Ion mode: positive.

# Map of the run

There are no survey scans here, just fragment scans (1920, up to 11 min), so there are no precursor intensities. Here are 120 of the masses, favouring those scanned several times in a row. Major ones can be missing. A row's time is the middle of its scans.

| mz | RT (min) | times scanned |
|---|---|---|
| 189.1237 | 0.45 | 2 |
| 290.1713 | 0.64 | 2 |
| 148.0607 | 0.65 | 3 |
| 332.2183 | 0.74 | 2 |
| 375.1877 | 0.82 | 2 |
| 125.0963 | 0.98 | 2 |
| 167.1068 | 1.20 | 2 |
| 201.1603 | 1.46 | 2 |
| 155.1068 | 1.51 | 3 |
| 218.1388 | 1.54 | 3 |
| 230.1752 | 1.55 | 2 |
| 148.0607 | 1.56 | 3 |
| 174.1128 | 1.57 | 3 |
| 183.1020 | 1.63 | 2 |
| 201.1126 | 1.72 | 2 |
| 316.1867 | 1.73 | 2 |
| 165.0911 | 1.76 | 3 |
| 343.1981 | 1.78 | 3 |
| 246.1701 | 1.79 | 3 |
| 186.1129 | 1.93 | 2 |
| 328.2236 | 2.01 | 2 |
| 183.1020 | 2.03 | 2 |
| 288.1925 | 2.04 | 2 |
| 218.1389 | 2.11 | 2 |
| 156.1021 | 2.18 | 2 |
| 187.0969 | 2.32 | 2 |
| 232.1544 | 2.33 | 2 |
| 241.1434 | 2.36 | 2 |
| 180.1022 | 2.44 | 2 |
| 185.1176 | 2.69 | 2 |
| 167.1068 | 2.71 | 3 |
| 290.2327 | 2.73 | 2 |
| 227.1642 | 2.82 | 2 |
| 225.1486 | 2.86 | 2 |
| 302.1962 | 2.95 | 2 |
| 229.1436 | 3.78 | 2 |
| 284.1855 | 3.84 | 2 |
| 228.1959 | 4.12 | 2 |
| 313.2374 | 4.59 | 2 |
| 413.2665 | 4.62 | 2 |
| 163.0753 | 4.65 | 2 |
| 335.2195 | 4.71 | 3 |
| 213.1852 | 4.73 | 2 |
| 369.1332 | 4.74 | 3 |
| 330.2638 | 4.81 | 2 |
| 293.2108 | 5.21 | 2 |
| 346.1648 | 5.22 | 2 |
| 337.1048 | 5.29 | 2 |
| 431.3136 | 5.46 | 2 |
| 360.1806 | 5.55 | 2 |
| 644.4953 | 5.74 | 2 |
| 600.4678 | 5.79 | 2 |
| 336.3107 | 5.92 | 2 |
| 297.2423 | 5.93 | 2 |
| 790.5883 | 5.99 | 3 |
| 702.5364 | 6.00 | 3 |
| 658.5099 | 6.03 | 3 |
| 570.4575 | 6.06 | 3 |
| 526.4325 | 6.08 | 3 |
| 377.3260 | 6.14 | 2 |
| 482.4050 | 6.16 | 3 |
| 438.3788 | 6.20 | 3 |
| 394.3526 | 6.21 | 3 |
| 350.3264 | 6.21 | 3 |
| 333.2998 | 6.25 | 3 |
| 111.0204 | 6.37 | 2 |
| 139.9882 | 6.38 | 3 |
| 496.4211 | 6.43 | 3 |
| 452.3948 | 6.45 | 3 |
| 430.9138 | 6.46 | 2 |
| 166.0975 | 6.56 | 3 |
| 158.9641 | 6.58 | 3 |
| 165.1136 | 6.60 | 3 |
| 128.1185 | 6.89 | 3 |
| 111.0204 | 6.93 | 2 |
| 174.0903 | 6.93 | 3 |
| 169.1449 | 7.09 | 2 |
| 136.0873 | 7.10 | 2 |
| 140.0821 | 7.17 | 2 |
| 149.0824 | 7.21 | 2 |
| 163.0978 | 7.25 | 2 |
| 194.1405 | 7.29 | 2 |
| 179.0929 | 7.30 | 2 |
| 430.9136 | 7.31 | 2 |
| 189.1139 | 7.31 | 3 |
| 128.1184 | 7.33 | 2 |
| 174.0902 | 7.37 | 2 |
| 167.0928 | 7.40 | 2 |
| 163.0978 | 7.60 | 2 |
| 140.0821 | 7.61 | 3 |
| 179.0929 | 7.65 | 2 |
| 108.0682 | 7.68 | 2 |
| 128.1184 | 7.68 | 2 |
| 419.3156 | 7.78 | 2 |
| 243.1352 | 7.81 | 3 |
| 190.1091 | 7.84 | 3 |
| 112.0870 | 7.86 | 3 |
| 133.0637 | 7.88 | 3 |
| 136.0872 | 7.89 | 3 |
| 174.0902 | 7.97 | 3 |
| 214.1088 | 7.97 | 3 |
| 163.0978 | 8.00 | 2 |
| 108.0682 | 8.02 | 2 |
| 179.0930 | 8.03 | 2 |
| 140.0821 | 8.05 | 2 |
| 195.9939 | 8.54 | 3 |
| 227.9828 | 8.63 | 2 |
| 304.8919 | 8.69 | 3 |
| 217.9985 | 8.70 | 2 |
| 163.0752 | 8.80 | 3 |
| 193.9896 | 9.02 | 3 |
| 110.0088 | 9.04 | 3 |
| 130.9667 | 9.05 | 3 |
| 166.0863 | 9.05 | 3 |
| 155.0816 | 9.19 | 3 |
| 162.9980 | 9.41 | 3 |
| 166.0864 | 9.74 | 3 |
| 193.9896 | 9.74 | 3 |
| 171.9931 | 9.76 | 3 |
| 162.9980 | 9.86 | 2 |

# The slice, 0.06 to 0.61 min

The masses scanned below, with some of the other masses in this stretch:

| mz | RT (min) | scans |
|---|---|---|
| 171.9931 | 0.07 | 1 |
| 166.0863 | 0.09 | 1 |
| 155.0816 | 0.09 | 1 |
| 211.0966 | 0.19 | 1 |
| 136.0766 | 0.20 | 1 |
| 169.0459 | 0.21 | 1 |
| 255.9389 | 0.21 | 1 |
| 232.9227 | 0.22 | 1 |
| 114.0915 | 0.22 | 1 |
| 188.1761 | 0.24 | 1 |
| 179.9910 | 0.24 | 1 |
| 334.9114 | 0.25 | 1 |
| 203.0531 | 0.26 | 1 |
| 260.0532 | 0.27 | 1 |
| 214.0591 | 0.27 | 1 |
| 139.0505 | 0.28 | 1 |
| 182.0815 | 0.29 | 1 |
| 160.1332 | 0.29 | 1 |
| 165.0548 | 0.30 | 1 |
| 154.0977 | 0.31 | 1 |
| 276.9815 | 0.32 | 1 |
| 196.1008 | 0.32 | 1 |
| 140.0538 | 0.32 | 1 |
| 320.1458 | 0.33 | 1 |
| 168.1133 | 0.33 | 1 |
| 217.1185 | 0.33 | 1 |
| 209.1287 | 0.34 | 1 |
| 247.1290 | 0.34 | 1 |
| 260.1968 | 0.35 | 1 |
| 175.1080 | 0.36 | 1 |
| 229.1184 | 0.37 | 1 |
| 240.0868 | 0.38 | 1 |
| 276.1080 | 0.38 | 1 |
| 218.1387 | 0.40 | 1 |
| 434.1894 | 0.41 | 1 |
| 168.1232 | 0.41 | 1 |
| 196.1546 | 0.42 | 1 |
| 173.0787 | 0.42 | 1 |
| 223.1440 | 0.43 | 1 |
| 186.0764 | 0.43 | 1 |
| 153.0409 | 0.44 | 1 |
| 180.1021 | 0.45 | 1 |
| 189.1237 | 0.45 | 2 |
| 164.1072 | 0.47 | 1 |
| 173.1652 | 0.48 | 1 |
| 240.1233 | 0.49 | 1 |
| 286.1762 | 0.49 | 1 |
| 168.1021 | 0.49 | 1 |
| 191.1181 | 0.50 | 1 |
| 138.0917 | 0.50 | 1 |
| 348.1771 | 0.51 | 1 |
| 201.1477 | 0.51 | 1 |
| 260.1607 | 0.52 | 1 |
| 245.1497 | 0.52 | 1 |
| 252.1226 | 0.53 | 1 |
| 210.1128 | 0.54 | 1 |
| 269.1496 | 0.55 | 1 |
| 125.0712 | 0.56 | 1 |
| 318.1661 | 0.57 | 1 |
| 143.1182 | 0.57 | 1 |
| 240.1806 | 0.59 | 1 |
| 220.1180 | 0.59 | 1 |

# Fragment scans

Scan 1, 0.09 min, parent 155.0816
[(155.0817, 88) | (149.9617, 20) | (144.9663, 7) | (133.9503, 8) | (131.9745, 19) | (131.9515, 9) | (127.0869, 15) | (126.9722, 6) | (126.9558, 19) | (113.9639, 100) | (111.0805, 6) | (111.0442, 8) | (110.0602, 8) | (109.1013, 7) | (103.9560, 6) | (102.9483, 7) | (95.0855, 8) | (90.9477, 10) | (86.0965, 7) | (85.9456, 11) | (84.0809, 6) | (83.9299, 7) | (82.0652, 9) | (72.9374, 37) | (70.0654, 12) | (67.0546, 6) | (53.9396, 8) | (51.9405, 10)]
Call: Ion C7H11N2O2+, likely [M+H]+ of C7H10N2O2; structure open. Some main peaks are unassigned, so the spectrum may be mixed.

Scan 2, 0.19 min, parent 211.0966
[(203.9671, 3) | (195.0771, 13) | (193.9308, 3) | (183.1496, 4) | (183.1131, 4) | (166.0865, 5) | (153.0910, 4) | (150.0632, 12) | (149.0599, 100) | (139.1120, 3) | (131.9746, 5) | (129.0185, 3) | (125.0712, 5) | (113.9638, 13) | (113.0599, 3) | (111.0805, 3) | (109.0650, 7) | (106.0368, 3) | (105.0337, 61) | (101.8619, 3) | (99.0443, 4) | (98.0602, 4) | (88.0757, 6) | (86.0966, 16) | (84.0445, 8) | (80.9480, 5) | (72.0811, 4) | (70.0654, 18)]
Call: By mass alone: 109.0650 C7H9O+, 88.0757 C4H10NO+, 70.0654 C4H8N+. Often a marker: 70.0654 (proline immonium); isomers are possible.

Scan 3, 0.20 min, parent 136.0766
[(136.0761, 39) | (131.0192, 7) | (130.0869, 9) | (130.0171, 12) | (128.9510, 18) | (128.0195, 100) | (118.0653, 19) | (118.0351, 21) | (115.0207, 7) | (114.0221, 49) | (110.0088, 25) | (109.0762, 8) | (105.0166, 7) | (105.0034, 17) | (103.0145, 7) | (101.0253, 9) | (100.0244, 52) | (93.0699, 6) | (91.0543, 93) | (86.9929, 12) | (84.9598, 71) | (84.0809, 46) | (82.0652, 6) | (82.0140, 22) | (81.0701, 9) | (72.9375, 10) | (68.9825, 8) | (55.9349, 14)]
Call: Ion formula probably C8H10NO+. Some main peaks are unassigned, so the spectrum may be mixed.

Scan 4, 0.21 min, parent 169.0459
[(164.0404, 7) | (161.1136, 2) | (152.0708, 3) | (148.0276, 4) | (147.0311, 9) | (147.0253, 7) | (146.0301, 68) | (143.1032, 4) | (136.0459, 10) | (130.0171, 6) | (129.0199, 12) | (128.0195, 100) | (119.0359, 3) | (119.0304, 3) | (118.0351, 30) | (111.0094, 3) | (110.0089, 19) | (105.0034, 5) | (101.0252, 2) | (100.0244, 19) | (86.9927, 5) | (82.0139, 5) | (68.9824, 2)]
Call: Reads as magnesium adduct ion (MgC5H9N2O3+). A better scan would help confirm this.

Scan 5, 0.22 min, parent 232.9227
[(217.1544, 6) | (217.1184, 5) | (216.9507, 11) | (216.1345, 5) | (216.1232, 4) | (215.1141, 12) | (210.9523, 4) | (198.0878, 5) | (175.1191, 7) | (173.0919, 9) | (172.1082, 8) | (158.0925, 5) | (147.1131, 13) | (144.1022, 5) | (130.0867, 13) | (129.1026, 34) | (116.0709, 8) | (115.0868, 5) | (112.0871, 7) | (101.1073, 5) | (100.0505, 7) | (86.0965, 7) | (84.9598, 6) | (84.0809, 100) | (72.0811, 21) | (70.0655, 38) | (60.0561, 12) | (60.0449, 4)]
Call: Unassigned.

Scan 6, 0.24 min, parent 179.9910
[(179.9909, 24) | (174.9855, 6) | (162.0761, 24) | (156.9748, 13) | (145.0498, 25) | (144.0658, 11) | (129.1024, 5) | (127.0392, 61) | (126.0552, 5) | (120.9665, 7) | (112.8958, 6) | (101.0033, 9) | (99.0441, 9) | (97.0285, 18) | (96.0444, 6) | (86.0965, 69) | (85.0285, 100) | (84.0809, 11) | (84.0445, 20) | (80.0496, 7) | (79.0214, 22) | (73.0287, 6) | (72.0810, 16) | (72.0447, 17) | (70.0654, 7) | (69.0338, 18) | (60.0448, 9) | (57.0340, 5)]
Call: Ion formula probably C5H3NNaO5+. Possibly formed in the source. Some main peaks are unassigned, so the spectrum may be mixed.

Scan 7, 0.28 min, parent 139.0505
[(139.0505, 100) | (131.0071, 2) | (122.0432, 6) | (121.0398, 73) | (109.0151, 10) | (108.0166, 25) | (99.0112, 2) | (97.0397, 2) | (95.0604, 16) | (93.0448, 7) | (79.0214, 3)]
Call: Likely Urocanic acid, O=C(O)C=Cc1cnc[nH]1 (C6H6N2O2, [M+H]+).
Peak assignments:
  93.0448 C5H5N2+ loss of CH2O2
  95.0604 C5H7N2+ loss of CO2
  109.0151 C5H3NO2+•
  121.0398 C6H5N2O+ loss of H2O
  139.0505 precursor
Possible structures for C6H6N2O2 [M+H]+ (probability):
  Urocanic acid, O=C(O)C=Cc1cnc[nH]1: 88%
  not listed: 12%

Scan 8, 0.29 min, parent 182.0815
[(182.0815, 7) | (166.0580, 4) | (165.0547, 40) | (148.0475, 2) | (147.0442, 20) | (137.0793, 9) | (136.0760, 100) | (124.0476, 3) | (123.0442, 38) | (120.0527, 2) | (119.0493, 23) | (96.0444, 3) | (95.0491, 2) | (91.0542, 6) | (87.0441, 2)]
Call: Neutral formula C9H11NO3 ([M+H]+); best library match Tyrosine, SMILES NC(Cc1ccc(O)cc1)C(=O)O.
Peak assignments:
  91.0542 C7H7+ loss of C2H5NO3
  95.0491 C6H7O+ loss of C3H5NO2
  119.0493 C8H7O+ loss of CH5NO2
  123.0442 C7H7O2+ loss of C2H5NO
  136.0760 C8H10NO+ loss of CH2O2
  147.0442 C9H7O2+ loss of H2O + NH3
  165.0547 C9H9O3+ loss of NH3
  182.0815 precursor

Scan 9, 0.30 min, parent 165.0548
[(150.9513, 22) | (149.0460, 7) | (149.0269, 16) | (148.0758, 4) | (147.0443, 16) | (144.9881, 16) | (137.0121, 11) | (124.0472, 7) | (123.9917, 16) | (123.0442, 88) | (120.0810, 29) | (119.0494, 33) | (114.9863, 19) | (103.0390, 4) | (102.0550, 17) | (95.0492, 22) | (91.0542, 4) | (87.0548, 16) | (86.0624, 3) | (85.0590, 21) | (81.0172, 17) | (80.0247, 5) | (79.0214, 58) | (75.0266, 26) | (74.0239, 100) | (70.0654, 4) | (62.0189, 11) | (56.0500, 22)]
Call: Appears at about the same time as scan 8, and together they fit one molecule, C9H11NO3, as [M+H]+ there and [M+H-NH3]+ here. Without that clue: Precursor loses H2O to 147.0443, C2H2O to 123.0442, CH2O2 to 119.0494. By mass alone: 123.0442 C7H7O2+, 102.0550 C4H8NO2+, 95.0492 C6H7O+, 56.0500 C3H6N+.

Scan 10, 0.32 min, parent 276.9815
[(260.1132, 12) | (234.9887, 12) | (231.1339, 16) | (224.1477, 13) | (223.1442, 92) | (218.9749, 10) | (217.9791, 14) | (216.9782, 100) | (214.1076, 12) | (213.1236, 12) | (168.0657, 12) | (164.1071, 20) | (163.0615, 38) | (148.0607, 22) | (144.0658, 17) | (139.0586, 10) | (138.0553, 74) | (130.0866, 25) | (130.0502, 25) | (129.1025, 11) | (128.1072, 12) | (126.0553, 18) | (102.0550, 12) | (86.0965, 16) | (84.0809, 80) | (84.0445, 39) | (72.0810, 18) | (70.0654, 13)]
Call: By mass alone: 72.0810 C4H10N+, 70.0654 C4H8N+.

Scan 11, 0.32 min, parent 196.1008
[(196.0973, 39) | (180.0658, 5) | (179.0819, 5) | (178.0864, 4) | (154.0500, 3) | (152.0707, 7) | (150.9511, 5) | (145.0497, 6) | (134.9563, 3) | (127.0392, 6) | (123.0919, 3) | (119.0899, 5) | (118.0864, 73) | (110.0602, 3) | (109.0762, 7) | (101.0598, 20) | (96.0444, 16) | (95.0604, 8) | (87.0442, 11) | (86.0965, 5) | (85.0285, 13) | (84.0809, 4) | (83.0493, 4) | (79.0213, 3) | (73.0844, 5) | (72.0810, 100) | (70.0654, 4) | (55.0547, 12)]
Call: Ion formula probably C7H18NO3S+. This ion alone may not settle the call.
Peak assignments:
  55.0547 C4H7+
  72.0810 C4H10N+
  84.0809 C5H10N+
  85.0285 C4H5O2+
  86.0965 C5H12N+
  87.0442 C4H7O2+
  96.0444 C5H6NO+
  101.0598 C5H9O2+
  118.0864 C5H12NO2+ loss of C2H6OS

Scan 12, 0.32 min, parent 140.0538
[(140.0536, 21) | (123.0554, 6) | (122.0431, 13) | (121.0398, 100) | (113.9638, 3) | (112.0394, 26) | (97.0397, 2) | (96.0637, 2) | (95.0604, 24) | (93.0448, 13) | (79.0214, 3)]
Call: Likely Urocanic acid, O=C(O)C=Cc1cnc[nH]1 (C6H6N2O2, [M+H]+). What was isolated is the M+1 isotope of that ion.

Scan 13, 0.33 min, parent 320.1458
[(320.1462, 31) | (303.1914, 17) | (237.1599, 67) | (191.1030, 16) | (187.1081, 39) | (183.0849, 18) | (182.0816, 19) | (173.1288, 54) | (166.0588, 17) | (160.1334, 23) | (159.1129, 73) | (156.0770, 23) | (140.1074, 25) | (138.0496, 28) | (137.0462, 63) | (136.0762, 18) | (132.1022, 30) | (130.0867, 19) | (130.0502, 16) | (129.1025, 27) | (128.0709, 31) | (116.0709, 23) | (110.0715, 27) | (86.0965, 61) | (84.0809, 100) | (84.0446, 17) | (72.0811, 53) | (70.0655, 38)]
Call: Precursor loses C5H7NO3 to 191.1030. By mass alone: 173.1288 C8H17N2O2+, 160.1334 C8H18NO2+, 159.1129 C7H15N2O2+, 156.0770 C6H10N3O2+, 140.1074 C8H14NO+, 137.0462 C5H5N4O+, 136.0762 C8H10NO+, 132.1022 C6H14NO2+, 130.0867 C6H12NO2+, 130.0502 C5H8NO3+, 129.1025 C6H13N2O+, 128.0709 C6H10NO2+, 116.0709 C5H10NO2+, 110.0715 C5H8N3+, 86.0965 C5H12N+, 84.0809 C5H10N+, 84.0446 C4H6NO+, 72.0811 C4H10N+, 70.0655 C4H8N+. Often a marker: 136.0762 (tyrosine immonium), 110.0715 (histidine immonium), 86.0965 (leucine or isoleucine immonium); isomers are possible.

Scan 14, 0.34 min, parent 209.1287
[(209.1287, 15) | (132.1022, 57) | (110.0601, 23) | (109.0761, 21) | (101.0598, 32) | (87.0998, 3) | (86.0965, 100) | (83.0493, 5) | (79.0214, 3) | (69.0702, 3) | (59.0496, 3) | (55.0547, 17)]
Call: Ion formula probably C11H17N2O2+.
Peak assignments:
  55.0547 C4H7+
  83.0493 C5H7O+
  86.0965 C5H12N+
  101.0598 C5H9O2+
  109.0761 C6H9N2+
  110.0601 C6H8NO+ loss of C5H9NO
  132.1022 C6H14NO2+ loss of C5H3N
  209.1287 precursor

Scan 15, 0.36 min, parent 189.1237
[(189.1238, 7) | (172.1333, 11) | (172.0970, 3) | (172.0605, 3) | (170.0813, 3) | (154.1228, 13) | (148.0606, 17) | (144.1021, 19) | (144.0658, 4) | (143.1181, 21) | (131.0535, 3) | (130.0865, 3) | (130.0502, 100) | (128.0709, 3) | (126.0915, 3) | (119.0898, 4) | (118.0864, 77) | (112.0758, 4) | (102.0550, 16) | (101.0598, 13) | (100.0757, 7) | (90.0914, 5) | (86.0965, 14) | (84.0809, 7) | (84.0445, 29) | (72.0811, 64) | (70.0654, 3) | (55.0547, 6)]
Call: Ion C8H17N2O3+, likely [M+H]+ of C8H16N2O3; structure open.
Peak assignments:
  55.0547 C4H7+
  72.0811 C4H10N+
  84.0445 C4H6NO+
  84.0809 C5H10N+
  86.0965 C5H12N+
  90.0914 C4H12NO+ loss of C4H5NO2
  100.0757 C5H10NO+ loss of C3H7NO2
  101.0598 C5H9O2+ loss of C3H8N2O
  102.0550 C4H8NO2+ loss of C4H9NO
  112.0758 C6H10NO+ loss of C2H7NO2
  118.0864 C5H12NO2+ loss of C3H5NO
  130.0502 C5H8NO3+ loss of C3H9N
  143.1181 C7H15N2O+ loss of CH2O2
  144.1021 C7H14NO2+ loss of CH3NO
  189.1238 precursor

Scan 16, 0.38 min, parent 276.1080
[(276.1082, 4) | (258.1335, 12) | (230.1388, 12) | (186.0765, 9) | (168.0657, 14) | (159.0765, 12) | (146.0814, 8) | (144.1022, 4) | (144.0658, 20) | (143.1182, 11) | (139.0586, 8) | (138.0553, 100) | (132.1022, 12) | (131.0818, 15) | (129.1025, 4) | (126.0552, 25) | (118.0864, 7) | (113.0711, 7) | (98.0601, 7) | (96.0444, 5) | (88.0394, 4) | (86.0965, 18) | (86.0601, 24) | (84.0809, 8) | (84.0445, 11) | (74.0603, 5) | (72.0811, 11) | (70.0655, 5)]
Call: Tentatively N-Acetylmuramic Acid, CC(=O)NC1C(O)OC(CO)C(O)C1OC(C)C(=O)O (C11H19NO8, [M+H-H2O]+).
Peak assignments:
  70.0655 C4H8N+
  72.0811 C4H10N+
  74.0603 C3H8NO+
  84.0445 C4H6NO+
  84.0809 C5H10N+
  86.0601 C4H8NO+
  86.0965 C5H12N+
  88.0394 C3H6NO2+
  96.0444 C5H6NO+
  98.0601 C5H8NO+
  118.0864 C5H12NO2+
  126.0552 C6H8NO2+
  132.1022 C6H14NO2+
  138.0553 C7H8NO2+
  144.0658 C6H10NO3+
  144.1022 C7H14NO2+
  146.0814 C6H12NO3+
  168.0657 C8H10NO3+
  186.0765 C8H12NO4+ loss of C3H6O3
  276.1082 precursor
Possible structures (probability):
  N-Acetylmuramic Acid, CC(=O)NC1C(O)OC(CO)C(O)C1OC(C)C(=O)O as [M+H-H2O]+: 68%
  CC(O)=NC1C2OCC(O2)C(O)C1OC(C)C(=O)O as [M+H]+: 17%
  not listed: 15%

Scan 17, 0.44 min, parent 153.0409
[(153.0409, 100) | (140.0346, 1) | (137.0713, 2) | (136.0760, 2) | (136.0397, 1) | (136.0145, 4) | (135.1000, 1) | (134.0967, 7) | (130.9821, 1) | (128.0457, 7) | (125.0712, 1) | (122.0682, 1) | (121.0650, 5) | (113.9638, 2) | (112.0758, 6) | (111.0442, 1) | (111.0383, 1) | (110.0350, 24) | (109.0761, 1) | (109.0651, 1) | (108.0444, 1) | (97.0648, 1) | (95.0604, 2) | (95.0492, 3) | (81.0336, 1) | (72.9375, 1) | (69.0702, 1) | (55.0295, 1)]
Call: Ion C5H5N4O2+, likely [M+H]+ of C5H4N4O2; structure open.

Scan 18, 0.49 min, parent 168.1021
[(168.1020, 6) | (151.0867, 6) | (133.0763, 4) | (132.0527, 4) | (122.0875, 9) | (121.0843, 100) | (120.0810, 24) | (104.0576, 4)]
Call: Composition C9H14NO2+; not identified further. A better scan would help confirm this. Some main peaks are unassigned, so the spectrum may be mixed.

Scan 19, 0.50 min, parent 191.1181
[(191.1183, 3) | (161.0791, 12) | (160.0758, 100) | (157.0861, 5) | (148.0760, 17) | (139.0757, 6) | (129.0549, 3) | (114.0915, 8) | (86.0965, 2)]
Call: Likely N-Methylserotonin, CNCCc1c[nH]c2ccc(O)cc12 (C11H14N2O, [M+H]+).
Peak assignments:
  114.0915 C6H12NO+ loss of C5H3N
  148.0760 C9H10NO+ loss of C2H5N
  160.0758 C10H10NO+ loss of CH5N
  191.1183 precursor
Possible structures for C11H14N2O [M+H]+ (probability):
  N-Methylserotonin, CNCCc1c[nH]c2ccc(O)cc12: 77%
  not listed: 23%

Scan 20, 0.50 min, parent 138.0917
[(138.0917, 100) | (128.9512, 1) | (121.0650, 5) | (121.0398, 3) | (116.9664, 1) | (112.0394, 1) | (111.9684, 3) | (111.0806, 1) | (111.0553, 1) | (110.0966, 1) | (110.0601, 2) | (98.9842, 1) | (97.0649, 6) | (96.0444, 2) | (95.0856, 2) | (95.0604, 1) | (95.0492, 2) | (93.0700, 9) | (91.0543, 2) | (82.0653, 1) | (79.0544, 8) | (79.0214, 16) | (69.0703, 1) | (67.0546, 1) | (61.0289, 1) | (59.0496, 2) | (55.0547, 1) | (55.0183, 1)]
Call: Ion formula probably C8H12NO+. A better scan would help confirm this.
Peak assignments:
  55.0183 C3H3O+ loss of C5H9N
  55.0547 C4H7+ loss of C4H5NO
  59.0496 C3H7O+ loss of C5H5N
  67.0546 C5H7+ loss of C3H5NO
  69.0703 C5H9+ loss of C3H3NO
  79.0544 C6H7+ loss of C2H5NO
  82.0653 C5H8N+ loss of C3H4O
  91.0543 C7H7+ loss of CH5NO
  93.0700 C7H9+ loss of CH3NO
  95.0492 C6H7O+ loss of C2H5N
  95.0856 C7H11+ loss of HNCO
  96.0444 C5H6NO+ loss of C3H6
  97.0649 C6H9O+ loss of C2H3N
  110.0601 C6H8NO+ loss of C2H4
  110.0966 C7H12N+ loss of CO
  111.0806 C7H11O+ loss of HCN
  121.0650 C8H9O+ loss of NH3
  138.0917 precursor

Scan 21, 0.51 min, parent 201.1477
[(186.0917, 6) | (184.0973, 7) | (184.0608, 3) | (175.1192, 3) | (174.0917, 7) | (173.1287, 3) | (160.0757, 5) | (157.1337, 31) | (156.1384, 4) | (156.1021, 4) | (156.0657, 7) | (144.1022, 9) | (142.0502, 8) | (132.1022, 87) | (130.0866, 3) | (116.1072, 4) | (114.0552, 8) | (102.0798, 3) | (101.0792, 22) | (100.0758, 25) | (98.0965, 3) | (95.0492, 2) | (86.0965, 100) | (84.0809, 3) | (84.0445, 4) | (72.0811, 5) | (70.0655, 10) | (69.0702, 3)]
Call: By mass alone: 157.1337 C8H17N2O+, 144.1022 C7H14NO2+, 132.1022 C6H14NO2+.

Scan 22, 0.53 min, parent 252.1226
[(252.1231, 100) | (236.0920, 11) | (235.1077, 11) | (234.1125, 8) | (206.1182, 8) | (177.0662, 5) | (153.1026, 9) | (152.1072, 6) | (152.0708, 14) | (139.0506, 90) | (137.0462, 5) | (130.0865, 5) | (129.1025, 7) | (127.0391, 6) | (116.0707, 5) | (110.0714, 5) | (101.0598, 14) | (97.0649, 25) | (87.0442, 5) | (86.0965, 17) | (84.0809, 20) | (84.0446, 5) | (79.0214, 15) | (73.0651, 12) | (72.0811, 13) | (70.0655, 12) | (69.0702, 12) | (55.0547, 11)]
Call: Composition C13H18NO4+; not identified further.
Peak assignments:
  55.0547 C4H7+
  69.0702 C5H9+
  70.0655 C4H8N+
  72.0811 C4H10N+
  73.0651 C4H9O+
  84.0446 C4H6NO+
  84.0809 C5H10N+
  86.0965 C5H12N+
  87.0442 C4H7O2+
  97.0649 C6H9O+
  101.0598 C5H9O2+
  116.0707 C5H10NO2+
  127.0391 C6H7O3+
  130.0865 C6H12NO2+
  152.0708 C8H10NO2+
  152.1072 C9H14NO+
  206.1182 C12H16NO2+ loss of CH2O2
  234.1125 C13H16NO3+ loss of H2O
  236.0920 C12H14NO4+ loss of CH4
  252.1231 precursor

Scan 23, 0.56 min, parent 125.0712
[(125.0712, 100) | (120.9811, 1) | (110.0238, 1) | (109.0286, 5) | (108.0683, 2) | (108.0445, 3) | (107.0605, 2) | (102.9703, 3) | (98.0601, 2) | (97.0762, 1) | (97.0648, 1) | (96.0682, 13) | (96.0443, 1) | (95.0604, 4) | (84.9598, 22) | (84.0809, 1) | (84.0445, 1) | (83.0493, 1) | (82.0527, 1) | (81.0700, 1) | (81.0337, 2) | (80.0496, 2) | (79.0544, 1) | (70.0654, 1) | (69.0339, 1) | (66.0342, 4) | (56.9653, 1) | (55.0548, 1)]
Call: Ion C6H9N2O+, likely [M+H]+ of C6H8N2O; structure open.

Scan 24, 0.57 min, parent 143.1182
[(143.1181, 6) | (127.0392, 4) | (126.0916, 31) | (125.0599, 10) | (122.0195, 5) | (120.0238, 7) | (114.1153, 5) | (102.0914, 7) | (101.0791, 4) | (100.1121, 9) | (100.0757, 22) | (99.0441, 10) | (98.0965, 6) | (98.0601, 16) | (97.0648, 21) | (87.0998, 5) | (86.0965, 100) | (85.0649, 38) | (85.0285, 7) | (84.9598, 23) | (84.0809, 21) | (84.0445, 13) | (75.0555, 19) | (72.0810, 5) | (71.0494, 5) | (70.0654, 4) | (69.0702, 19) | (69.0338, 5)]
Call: Ion C7H15N2O+, likely [M+H]+ of C7H14N2O; structure open.
Peak assignments:
  69.0338 C4H5O+ loss of C3H10N2
  69.0702 C5H9+ loss of C2H6N2O
  70.0654 C4H8N+ loss of C3H7NO
  71.0494 C4H7O+ loss of C3H8N2
  72.0810 C4H10N+ loss of C3H5NO
  75.0555 C2H7N2O+ loss of C5H8
  84.0445 C4H6NO+ loss of C3H9N
  84.0809 C5H10N+ loss of C2H5NO
  85.0649 C5H9O+ loss of C2H6N2
  86.0965 C5H12N+ loss of C2H3NO
  97.0648 C6H9O+ loss of CH6N2
  98.0601 C5H8NO+ loss of C2H7N
  98.0965 C6H12N+ loss of CH3NO
  100.0757 C5H10NO+ loss of C2H5N
  100.1121 C6H14N+ loss of HNCO
  102.0914 C5H12NO+ loss of C2H3N
  126.0916 C7H12NO+ loss of NH3
  143.1181 precursor

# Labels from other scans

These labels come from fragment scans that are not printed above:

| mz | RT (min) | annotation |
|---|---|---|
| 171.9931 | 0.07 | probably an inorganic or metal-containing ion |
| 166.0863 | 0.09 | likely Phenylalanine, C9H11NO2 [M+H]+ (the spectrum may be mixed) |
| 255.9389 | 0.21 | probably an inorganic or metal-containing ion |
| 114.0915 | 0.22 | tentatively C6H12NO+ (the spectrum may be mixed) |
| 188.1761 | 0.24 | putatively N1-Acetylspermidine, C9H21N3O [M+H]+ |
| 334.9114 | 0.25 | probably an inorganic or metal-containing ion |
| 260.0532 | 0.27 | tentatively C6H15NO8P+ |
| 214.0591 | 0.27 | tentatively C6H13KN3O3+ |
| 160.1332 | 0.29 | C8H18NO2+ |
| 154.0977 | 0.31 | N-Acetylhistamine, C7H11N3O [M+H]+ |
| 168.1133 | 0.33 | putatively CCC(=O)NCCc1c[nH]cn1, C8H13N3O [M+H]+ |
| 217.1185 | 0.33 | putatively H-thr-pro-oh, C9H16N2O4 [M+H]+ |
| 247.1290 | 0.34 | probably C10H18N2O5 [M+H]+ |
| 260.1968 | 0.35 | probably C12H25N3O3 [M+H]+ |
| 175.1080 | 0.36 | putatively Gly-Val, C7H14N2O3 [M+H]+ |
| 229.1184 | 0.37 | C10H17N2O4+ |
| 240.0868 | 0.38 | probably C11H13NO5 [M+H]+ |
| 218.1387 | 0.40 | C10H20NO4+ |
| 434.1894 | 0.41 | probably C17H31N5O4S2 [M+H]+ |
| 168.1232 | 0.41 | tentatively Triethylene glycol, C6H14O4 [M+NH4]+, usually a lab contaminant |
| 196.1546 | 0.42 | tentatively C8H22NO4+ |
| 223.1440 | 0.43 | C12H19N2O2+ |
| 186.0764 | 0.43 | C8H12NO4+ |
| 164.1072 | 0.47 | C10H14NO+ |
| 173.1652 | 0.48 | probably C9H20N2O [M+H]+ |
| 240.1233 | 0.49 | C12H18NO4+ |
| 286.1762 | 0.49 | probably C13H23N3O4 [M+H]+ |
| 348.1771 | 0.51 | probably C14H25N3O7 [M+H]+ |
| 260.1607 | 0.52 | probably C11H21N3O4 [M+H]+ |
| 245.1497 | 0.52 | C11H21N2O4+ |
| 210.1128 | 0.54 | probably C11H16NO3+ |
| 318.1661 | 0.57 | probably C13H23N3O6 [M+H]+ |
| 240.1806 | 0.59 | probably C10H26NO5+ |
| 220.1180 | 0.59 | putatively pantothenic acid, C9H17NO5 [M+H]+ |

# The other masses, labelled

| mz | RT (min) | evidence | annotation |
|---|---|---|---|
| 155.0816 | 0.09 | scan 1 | probably C7H10N2O2 [M+H]+ (the spectrum may be mixed) |
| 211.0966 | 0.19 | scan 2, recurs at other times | unknown (perhaps background, or a peak's tail) |
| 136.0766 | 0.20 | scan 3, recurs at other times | tentatively C8H10NO+ (the spectrum may be mixed) (perhaps background, or a peak's tail) |
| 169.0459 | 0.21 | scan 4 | probably a magnesium adduct ion |
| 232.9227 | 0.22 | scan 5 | unknown |
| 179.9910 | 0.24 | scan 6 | tentatively C5H3NNaO5+ (the spectrum may be mixed) |
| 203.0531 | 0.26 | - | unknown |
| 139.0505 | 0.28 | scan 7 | likely Urocanic acid, C6H6N2O2 [M+H]+ |
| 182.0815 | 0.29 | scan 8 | putatively Tyrosine, C9H11NO3 [M+H]+ |
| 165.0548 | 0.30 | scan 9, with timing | probably [M+H-NH3]+ of the molecule that gives 182.0815 (putatively Tyrosine) |
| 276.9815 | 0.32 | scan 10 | unknown |
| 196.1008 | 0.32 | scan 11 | tentatively C7H18NO3S+ |
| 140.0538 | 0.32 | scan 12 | perhaps an isotope peak of C6H7N2O2+ |
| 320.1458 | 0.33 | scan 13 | unknown |
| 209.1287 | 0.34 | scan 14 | tentatively C11H17N2O2+ |
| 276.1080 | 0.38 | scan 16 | tentatively N-Acetylmuramic Acid, C11H19NO8 [M+H-H2O]+ |
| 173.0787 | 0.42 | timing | probably [M+Na]+ of the molecule that gives 168.1232 (tentatively Triethylene glycol), usually a lab contaminant |
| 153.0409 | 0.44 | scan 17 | probably C5H4N4O2 [M+H]+ |
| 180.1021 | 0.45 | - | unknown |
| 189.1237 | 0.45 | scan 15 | probably C8H16N2O3 [M+H]+ |
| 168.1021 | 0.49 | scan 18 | probably C9H14NO2+ (the spectrum may be mixed) |
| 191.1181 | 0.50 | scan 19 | likely N-Methylserotonin, C11H14N2O [M+H]+ |
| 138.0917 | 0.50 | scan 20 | tentatively C8H12NO+ |
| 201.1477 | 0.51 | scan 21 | unknown |
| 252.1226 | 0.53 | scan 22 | C13H18NO4+ |
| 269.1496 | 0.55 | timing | probably [M+H-NH3]+ of the molecule that gives 286.1762 (C13H23N3O4) |
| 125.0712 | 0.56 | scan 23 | probably C6H8N2O [M+H]+ |
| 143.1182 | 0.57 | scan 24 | probably C7H14N2O [M+H]+ |

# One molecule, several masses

- At 0.29 min, 2 masses probably come from one molecule, putatively Tyrosine (C9H11NO3): 182.0815 [M+H]+ and 165.0548 [M+H-NH3]+.
- At 0.41 min, 2 masses probably come from one molecule, tentatively Triethylene glycol (C6H14O4), usually a lab contaminant: 168.1232 [M+NH4]+ and 173.0787 [M+Na]+.
- At 0.49 min, 2 masses probably come from one molecule, C13H23N3O4: 286.1762 [M+H]+ and 269.1496 [M+H-NH3]+.